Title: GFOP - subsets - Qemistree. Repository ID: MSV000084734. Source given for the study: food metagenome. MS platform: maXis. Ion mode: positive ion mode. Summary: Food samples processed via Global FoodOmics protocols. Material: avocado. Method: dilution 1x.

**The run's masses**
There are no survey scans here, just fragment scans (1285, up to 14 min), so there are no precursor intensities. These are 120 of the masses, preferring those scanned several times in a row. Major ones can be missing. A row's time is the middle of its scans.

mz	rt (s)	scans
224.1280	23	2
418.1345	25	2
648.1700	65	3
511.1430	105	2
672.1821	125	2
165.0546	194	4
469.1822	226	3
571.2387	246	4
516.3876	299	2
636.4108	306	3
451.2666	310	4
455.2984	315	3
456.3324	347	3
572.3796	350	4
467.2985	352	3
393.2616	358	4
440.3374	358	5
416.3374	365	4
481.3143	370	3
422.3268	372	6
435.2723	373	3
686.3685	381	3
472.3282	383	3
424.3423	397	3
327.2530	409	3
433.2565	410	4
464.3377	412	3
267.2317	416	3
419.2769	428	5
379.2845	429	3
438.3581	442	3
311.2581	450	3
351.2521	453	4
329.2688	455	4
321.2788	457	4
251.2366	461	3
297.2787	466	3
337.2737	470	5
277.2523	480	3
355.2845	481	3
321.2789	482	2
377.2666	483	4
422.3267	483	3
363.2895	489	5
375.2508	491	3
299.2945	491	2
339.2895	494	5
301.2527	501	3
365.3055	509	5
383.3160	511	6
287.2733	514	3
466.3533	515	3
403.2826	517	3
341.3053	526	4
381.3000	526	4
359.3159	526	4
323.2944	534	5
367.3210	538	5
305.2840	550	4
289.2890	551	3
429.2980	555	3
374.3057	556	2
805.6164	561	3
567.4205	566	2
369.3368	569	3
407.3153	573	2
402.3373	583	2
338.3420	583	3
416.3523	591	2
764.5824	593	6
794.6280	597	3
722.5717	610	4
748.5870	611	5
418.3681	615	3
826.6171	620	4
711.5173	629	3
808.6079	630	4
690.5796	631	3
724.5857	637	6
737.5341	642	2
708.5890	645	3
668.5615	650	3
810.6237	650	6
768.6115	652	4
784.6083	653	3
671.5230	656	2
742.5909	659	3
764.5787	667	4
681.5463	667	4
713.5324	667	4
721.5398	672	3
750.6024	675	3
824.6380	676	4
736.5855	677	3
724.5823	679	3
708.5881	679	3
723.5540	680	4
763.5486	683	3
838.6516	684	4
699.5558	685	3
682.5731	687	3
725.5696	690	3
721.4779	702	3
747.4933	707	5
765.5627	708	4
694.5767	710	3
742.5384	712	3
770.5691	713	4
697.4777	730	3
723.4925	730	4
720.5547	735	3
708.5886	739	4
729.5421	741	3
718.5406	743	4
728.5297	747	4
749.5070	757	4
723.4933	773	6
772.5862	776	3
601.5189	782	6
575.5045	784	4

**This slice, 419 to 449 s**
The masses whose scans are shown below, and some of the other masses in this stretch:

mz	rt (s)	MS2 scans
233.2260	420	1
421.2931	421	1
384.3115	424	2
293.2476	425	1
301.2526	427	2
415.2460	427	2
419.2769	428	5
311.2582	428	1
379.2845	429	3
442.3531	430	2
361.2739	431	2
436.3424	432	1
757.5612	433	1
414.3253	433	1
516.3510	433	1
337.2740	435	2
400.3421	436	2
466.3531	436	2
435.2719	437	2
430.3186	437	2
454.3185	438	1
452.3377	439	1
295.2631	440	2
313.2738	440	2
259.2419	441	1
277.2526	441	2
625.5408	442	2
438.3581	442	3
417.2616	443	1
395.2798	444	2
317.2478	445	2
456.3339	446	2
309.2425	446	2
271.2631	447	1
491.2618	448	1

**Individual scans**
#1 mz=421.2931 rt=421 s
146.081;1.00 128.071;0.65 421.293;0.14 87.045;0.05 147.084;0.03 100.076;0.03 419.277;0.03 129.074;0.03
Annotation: By mass alone: 146.081 C6H12NO3+, 128.071 C6H10NO2+, 87.045 C4H7O2+. No formula scored well. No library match.

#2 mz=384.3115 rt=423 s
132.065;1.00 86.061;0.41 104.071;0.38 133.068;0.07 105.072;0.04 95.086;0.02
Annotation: By mass alone: 132.065 C5H10NO3+, 104.071 C4H10NO2+. No formula scored well. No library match.

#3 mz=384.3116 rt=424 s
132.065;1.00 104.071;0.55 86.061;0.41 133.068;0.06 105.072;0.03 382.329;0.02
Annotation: Ranked ion formulas (unconfirmed): C22H42NO4+, score 0.79. The first would be C22H41NO4 as [M+H]+. If C22H42NO4+: assigned ions: 132.065 C5H10NO3+, 104.071 C4H10NO2+, 86.061 C4H8NO+. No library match. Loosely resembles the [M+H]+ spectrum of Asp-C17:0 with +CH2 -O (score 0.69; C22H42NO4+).

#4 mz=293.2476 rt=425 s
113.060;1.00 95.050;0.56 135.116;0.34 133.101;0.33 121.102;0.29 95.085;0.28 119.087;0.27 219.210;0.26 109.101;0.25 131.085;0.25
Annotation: Ion C19H33O2+, likely [M+H]+ of C19H32O2; structure open. Estimated probability 0.71.
Fragment ions: 95.050 C6H7O+; 95.085 C7H11+; 109.101 C8H13+; 113.060 C6H9O2+; 119.087 C9H11+; 131.085 C10H11+; 133.101 C10H13+

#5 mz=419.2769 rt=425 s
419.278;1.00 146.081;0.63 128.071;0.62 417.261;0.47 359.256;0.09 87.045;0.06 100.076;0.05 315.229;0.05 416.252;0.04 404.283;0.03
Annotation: The ion is C23H40NaO5+. A better scan would help confirm this.

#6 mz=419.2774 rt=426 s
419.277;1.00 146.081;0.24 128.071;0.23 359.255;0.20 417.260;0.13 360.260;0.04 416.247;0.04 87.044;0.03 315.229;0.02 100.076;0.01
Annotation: The ion is C23H40NaO5+. A better scan would help confirm this.

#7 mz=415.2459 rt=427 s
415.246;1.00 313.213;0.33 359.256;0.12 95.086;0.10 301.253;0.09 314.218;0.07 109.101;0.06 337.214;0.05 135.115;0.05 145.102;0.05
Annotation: Ion C23H36NaO5+, likely [M+Na]+ of C23H36O5; structure open. Estimated probability 0.84.
Fragment ions: 95.086 C7H11+; 109.101 C8H13+; 145.102 C11H13+; 301.253 C21H33O+; 313.213 C19H30NaO2+; 337.214 C21H30NaO2+; 359.256 C21H36NaO3+; 415.246 precursor

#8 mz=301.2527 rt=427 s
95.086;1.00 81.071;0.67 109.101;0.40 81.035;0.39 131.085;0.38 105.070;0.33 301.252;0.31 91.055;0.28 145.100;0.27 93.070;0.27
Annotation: The ion is C21H33O+. Estimated probability 0.99.
Fragment ions: 81.035 C5H5O+; 81.071 C6H9+; 91.055 C7H7+; 93.070 C7H9+; 95.086 C7H11+; 105.070 C8H9+; 109.101 C8H13+; 131.085 C10H11+; 301.252 precursor

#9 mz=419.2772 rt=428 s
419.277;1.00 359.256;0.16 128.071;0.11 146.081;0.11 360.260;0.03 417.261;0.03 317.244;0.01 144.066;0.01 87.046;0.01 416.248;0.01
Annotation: The ion is C23H40NaO5+. A better scan would help confirm this.

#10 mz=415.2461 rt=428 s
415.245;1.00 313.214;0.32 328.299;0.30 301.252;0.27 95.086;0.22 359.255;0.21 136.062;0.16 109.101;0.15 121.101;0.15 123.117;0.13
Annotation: Ion C23H36NaO5+, likely [M+Na]+ of C23H36O5; structure open. A better scan would help confirm this. Estimated probability 0.80.
Fragment ions: 95.086 C7H11+; 109.101 C8H13+; 123.117 C9H15+; 301.252 C21H33O+; 313.214 C19H30NaO2+; 359.255 C21H36NaO3+; 415.245 precursor

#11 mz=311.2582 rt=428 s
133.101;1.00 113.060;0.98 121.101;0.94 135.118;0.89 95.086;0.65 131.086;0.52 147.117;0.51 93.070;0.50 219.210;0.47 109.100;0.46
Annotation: The ion is C19H35O3+. Estimated probability 0.97.
Fragment ions: 93.070 C7H9+; 95.086 C7H11+; 109.100 C8H13+; 113.060 C6H9O2+; 131.086 C10H11+; 133.101 C10H13+; 147.117 C11H15+; 219.210 C16H27+

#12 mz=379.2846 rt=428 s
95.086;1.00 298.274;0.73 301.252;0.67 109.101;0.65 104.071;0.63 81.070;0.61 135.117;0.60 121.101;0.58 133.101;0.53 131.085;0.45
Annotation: Ion C23H39O4+, likely [M+H]+ of C23H38O4; structure open. Estimated probability 0.80.
Fragment ions: 81.070 C6H9+; 95.086 C7H11+; 109.101 C8H13+; 131.085 C10H11+; 133.101 C10H13+
Candidates for C23H38O4 [M+H]+, with the chance of each: Persenone A, CCCCCC=CCC=CCCCCCC=CC(=O)CC(O)COC(C)=O (0.18); other (0.82)

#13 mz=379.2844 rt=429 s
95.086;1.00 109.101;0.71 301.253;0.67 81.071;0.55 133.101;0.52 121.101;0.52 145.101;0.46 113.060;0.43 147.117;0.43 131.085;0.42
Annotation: Ion C23H39O4+, likely [M+H]+ of C23H38O4; structure open. Estimated probability 0.82.
Fragment ions: 81.071 C6H9+; 95.086 C7H11+; 109.101 C8H13+; 113.060 C6H9O2+; 131.085 C10H11+; 133.101 C10H13+; 145.101 C11H13+; 147.117 C11H15+; 301.253 C21H33O+
Candidates for C23H38O4 [M+H]+, with the chance of each: Persenone A, CCCCCC=CCC=CCCCCCC=CC(=O)CC(O)COC(C)=O (0.18); other (0.82)

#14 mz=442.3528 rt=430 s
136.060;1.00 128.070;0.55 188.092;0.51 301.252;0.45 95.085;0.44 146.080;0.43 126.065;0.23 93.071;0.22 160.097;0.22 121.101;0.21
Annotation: Ranked ion formulas (unconfirmed): C25H48NO5+, score 0.63. If C25H48NO5+: fragments: 188.092 C8H14NO4+, 160.097 C7H14NO3+, 136.060 C4H10NO4+, 128.070 C6H10NO2+, 95.085 C7H11+. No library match.

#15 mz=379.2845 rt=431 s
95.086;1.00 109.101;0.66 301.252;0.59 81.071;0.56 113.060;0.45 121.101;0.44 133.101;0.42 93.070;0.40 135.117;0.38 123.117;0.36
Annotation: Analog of MG 18:3; mass difference +26.0157, +C2H2. (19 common, 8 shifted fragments) So [M+H]+ of C23H38O4. The formula is firmer than the structure.
Fragment ions: 81.071 C6H9+; 93.070 C7H9+; 95.086 C7H11+; 109.101 C8H13+; 123.117 C9H15+; 133.101 C10H13+

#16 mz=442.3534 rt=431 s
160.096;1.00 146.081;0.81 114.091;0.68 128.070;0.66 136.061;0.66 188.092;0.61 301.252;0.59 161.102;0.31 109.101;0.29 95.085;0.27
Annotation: Ranked ion formulas (unconfirmed): C25H48NO5+, score 0.71. If C25H48NO5+: assigned ions: 188.092 C8H14NO4+, 160.096 C7H14NO3+, 146.081 C6H12NO3+, 136.061 C4H10NO4+, 128.070 C6H10NO2+, 114.091 C6H12NO+, 109.101 C8H13+, 95.085 C7H11+. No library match.

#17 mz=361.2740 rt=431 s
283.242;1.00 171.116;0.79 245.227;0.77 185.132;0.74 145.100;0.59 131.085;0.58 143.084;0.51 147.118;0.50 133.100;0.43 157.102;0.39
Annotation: Elutes with scan 12, and the two masses fit one molecule, C23H38O4, as [M+H]+ there and [M+H-H2O]+ here. That would make the ion C23H37O3+.
Fragment ions: 131.085 C10H11+; 147.118 C11H15+; 157.102 C12H13+; 171.116 C13H15+; 185.132 C14H17+; 245.227 C18H29+; 283.242 C21H31+

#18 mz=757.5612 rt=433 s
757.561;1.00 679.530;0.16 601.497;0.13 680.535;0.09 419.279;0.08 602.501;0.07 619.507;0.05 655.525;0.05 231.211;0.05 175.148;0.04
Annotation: Tentative composition C46H77O8+. Estimated probability 0.58.
Fragment ions: 175.148 C13H19+; 231.211 C17H27+; 419.279 C25H39O5+; 619.507 C42H67O3+; 679.530 C44H71O5+; 757.561 precursor

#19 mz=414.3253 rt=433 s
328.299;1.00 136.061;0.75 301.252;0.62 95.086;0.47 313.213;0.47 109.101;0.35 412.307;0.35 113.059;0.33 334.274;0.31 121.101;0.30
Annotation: By mass alone: 109.101 C8H13+, 95.086 C7H11+. No formula scored well. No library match.

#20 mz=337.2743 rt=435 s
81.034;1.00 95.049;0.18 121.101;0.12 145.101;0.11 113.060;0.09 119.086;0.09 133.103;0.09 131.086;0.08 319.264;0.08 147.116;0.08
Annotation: Ion C21H37O3+, likely [M+H]+ of C21H36O3; structure open. Estimated probability 0.94.
Fragment ions: 81.034 C5H5O+; 95.049 C6H7O+; 113.060 C6H9O2+; 119.086 C9H11+; 131.086 C10H11+; 145.101 C11H13+; 147.116 C11H15+; 319.264 C21H35O2+
Candidates for C21H36O3 [M+H]+, with the chance of each: furan-2-ylmethyl hexadecanoate, CCCCCCCCCCCCCCCC(=O)OCc1ccco1 (0.10); other (0.90)

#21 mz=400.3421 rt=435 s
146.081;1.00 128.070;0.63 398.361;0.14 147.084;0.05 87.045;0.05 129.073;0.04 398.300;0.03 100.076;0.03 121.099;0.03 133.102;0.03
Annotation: Tentative composition C23H46NO4+. Estimated probability 0.64.
Fragment ions: 87.045 C4H7O2+; 128.070 C6H10NO2+; 146.081 C6H12NO3+

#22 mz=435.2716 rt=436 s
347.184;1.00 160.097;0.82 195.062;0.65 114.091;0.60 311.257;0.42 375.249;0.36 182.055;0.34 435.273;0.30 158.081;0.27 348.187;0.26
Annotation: Tentative composition C23H40NaO6+. A better scan would help confirm this. Estimated probability 0.72.
Fragment ions: 195.062 C8H12NaO4+; 311.257 C19H35O3+; 347.184 C18H28NaO5+; 435.273 precursor

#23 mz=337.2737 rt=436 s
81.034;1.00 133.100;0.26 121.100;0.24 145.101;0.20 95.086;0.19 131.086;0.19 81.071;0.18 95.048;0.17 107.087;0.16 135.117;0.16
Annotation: A weak lead: MG O-18:4, C21H36O3, [M+H]+. A better scan would help confirm this. Estimated probability 0.65.
Fragment ions: 81.034 C5H5O+; 81.071 C6H9+; 95.086 C7H11+; 107.087 C8H11+; 131.086 C10H11+; 145.101 C11H13+

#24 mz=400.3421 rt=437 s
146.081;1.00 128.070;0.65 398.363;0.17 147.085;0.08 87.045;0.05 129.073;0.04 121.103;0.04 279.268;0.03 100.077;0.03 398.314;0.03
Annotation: Tentative composition C23H46NO4+. Estimated probability 0.64.
Fragment ions: 87.045 C4H7O2+; 128.070 C6H10NO2+; 146.081 C6H12NO3+

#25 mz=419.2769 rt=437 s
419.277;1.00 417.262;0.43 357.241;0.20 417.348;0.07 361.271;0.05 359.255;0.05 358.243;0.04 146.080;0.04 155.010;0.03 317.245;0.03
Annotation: Tentative composition C23H40NaO5+. A better scan would help confirm this.

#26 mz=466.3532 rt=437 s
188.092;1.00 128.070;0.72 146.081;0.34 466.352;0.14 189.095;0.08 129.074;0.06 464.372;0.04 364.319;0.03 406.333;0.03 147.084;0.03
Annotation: C27H48NO5+ fits the precursor's mass; [M+H]+ of C27H47NO5. Structure not assigned.
Fragment ions: 128.070 C6H10NO2+; 146.081 C6H12NO3+; 188.092 C8H14NO4+; 466.352 precursor

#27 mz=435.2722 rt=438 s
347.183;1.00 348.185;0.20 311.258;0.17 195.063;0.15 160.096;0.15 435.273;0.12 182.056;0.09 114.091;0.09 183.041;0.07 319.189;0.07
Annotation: Tentative composition C23H40NaO6+. Estimated probability 0.74.
Fragment ions: 195.063 C8H12NaO4+; 311.258 C19H35O3+; 319.189 C17H28NaO4+; 347.183 C18H28NaO5+; 435.273 precursor

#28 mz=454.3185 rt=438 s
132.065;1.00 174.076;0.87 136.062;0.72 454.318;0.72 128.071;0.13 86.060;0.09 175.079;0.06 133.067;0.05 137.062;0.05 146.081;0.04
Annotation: By mass alone: 136.062 C5H6N5+, 132.065 C5H10NO3+, 128.071 C6H10NO2+, 86.060 C4H8NO+. No formula scored well. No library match.

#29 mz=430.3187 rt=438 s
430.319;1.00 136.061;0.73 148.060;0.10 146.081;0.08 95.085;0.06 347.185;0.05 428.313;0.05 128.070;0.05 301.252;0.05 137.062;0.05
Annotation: By mass alone: 146.081 C6H12NO3+, 95.085 C7H11+. No formula scored well. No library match.

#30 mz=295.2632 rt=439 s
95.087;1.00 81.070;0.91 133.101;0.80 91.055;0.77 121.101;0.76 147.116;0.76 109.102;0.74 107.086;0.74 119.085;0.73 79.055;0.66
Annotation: The ion is C19H35O2+. Estimated probability 0.99.
Fragment ions: 81.070 C6H9+; 91.055 C7H7+; 107.086 C8H11+; 109.102 C8H13+; 119.085 C9H11+; 133.101 C10H13+

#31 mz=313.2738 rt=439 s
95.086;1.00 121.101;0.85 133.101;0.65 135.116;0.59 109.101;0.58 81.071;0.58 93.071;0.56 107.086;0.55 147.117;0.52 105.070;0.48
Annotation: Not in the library, but it fragments like 11-deoxy Prostaglandin F1-beta (CCCCCC(O)C=CC1CCC(O)C1CCCCCCC(=O)O) offset by -27.9949 = -CO. (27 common, 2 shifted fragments) So [M+H]+ of C19H36O3. The link is tentative.
Fragment ions: 81.071 C6H9+; 93.071 C7H9+; 95.086 C7H11+; 105.070 C8H9+; 107.086 C8H11+; 109.101 C8H13+; 133.101 C10H13+; 147.117 C11H15+

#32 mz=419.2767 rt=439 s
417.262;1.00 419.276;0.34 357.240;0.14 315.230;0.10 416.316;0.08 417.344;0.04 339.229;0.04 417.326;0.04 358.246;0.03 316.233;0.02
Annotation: Tentative composition C23H40NaO5+. A better scan would help confirm this.

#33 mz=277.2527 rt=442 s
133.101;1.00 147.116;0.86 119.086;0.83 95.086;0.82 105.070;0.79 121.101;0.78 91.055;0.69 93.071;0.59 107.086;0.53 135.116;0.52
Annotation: Comes out with scan 31, and the two masses fit one molecule, C19H36O3, as [M+H]+ there and [M+H-2H2O]+ here. The ion is then C19H33O+.
Fragment ions: 91.055 C7H7+; 93.071 C7H9+; 95.086 C7H11+; 105.070 C8H9+; 107.086 C8H11+; 119.086 C9H11+; 133.101 C10H13+; 147.116 C11H15+

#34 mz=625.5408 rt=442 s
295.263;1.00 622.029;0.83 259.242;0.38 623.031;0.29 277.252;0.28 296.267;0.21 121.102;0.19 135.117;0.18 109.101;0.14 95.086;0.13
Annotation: The ion is C38H73O6+. Estimated probability 0.98.
Fragment ions: 95.086 C7H11+; 109.101 C8H13+; 259.242 C19H31+; 277.252 C19H33O+; 295.263 C19H35O2+

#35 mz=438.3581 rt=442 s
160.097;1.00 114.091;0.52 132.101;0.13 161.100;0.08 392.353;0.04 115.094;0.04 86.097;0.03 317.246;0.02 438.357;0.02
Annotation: Ion C26H48NO4+, likely [M+H]+ of C26H47NO4; structure open. Estimated probability 0.86. Class: Carboxylic acids and derivatives.
Fragment ions: 114.091 C6H12NO+; 132.101 C6H14NO2+; 160.097 C7H14NO3+; 438.357 precursor

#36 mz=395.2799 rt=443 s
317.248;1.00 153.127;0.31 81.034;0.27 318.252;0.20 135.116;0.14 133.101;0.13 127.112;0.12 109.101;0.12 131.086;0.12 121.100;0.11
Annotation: Ion C23H39O5+, likely [M+H]+ of C23H38O5; structure open. Estimated probability 0.73.
Fragment ions: 81.034 C5H5O+; 109.101 C8H13+; 127.112 C8H15O+; 131.086 C10H11+; 133.101 C10H13+; 153.127 C10H17O+; 317.248 C21H33O2+

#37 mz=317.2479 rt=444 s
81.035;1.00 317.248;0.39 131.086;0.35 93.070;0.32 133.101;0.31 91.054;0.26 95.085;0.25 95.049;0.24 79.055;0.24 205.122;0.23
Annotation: The ion is C21H33O2+. Estimated probability 0.96.
Fragment ions: 79.055 C6H7+; 81.035 C5H5O+; 91.054 C7H7+; 93.070 C7H9+; 95.049 C6H7O+; 95.085 C7H11+; 131.086 C10H11+; 133.101 C10H13+; 205.122 C13H17O2+; 317.248 precursor

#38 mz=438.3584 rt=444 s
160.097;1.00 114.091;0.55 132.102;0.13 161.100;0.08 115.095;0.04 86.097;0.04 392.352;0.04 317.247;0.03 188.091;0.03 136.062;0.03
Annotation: Ion C26H48NO4+, likely [M+H]+ of C26H47NO4; structure open. Estimated probability 0.86. Class: Carboxylic acids and derivatives.
Fragment ions: 114.091 C6H12NO+; 132.102 C6H14NO2+; 160.097 C7H14NO3+

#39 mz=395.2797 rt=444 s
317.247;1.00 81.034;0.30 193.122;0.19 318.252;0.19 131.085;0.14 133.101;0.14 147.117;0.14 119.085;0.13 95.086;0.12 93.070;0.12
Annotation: Tentative composition C23H39O5+. A better scan would help confirm this. Estimated probability 0.72.
Fragment ions: 81.034 C5H5O+; 93.070 C7H9+; 95.086 C7H11+; 119.085 C9H11+; 131.085 C10H11+; 133.101 C10H13+; 147.117 C11H15+; 193.122 C12H17O2+; 317.247 C21H33O2+

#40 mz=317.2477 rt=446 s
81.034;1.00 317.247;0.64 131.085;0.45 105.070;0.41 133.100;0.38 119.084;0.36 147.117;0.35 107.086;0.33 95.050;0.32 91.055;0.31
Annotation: The ion is C21H33O2+. A better scan would help confirm this. Estimated probability 0.94.
Fragment ions: 81.034 C5H5O+; 95.050 C6H7O+; 105.070 C8H9+; 107.086 C8H11+; 131.085 C10H11+; 133.100 C10H13+; 147.117 C11H15+; 317.247 precursor

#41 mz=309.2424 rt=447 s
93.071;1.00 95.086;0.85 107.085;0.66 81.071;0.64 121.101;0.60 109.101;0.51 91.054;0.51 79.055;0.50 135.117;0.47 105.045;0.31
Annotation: The ion is C19H33O3+. Estimated probability 1.00.
Fragment ions: 79.055 C6H7+; 81.071 C6H9+; 91.054 C7H7+; 93.071 C7H9+; 95.086 C7H11+; 107.085 C8H11+; 109.101 C8H13+
Candidates for C19H34O4 [M+H-H2O]+, with the chance of each: Avocadyne Acetate, C#CCCCCCCCCCCCC(O)CC(O)COC(C)=O (0.11); other (0.89)

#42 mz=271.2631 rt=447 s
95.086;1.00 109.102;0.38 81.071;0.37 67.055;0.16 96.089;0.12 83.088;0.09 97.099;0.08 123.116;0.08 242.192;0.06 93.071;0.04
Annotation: No formula scored well. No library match.

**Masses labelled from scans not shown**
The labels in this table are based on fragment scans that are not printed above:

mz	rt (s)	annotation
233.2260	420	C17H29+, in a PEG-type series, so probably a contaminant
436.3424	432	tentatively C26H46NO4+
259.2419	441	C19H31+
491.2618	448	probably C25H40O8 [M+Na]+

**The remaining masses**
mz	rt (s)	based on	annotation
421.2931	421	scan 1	unlabelled
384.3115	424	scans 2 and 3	unlabelled
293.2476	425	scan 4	probably C19H32O2 [M+H]+, in a PEG-type series, so probably a contaminant
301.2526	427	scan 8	C21H33O+
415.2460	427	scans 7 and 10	probably C23H36O5 [M+Na]+
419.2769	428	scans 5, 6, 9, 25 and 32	probably C23H40NaO5+
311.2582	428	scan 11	C19H35O3+
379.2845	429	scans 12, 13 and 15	probably C23H38O4 [M+H]+
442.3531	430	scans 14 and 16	unlabelled
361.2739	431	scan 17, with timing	probably [M+H-H2O]+ of the molecule that gives 379.2845 (C23H38O4)
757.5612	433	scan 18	tentatively C46H77O8+
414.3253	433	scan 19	unlabelled
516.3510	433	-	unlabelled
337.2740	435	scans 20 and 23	tentatively MG O-18:4, C21H36O3 [M+H]+, though it lies in a PEG-type series
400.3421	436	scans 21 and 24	tentatively C23H46NO4+
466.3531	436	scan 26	probably C27H47NO5 [M+H]+
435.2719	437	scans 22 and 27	tentatively C23H40NaO6+
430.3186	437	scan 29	unlabelled
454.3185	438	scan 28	unlabelled
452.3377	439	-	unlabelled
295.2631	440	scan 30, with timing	probably [M+H-H2O]+ of the molecule that gives 313.2738 (C19H36O3)
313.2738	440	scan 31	probably C19H36O3 [M+H]+
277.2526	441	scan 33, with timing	probably [M+H-2H2O]+ of the molecule that gives 313.2738 (C19H36O3)
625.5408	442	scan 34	C38H73O6+
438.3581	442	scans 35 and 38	probably C26H47NO4 [M+H]+
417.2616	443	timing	probably [M+Na]+ of the molecule that gives 395.2798 (C23H38O5)
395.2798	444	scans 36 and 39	probably C23H38O5 [M+H]+
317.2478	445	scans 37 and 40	C21H33O2+
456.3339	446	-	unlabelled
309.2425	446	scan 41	C19H33O3+
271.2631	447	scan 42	unlabelled

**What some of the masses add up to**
- At 429 s, 2 masses probably come from one molecule, C23H38O4: 379.2845 [M+H]+ and 361.2739 [M+H-H2O]+.
- At 440 s, 3 masses probably come from one molecule, C19H36O3: 313.2738 [M+H]+, 295.2631 [M+H-H2O]+ and 277.2526 [M+H-2H2O]+.
- At 444 s, 2 masses probably come from one molecule, C23H38O5: 395.2798 [M+H]+ and 417.2616 [M+Na]+.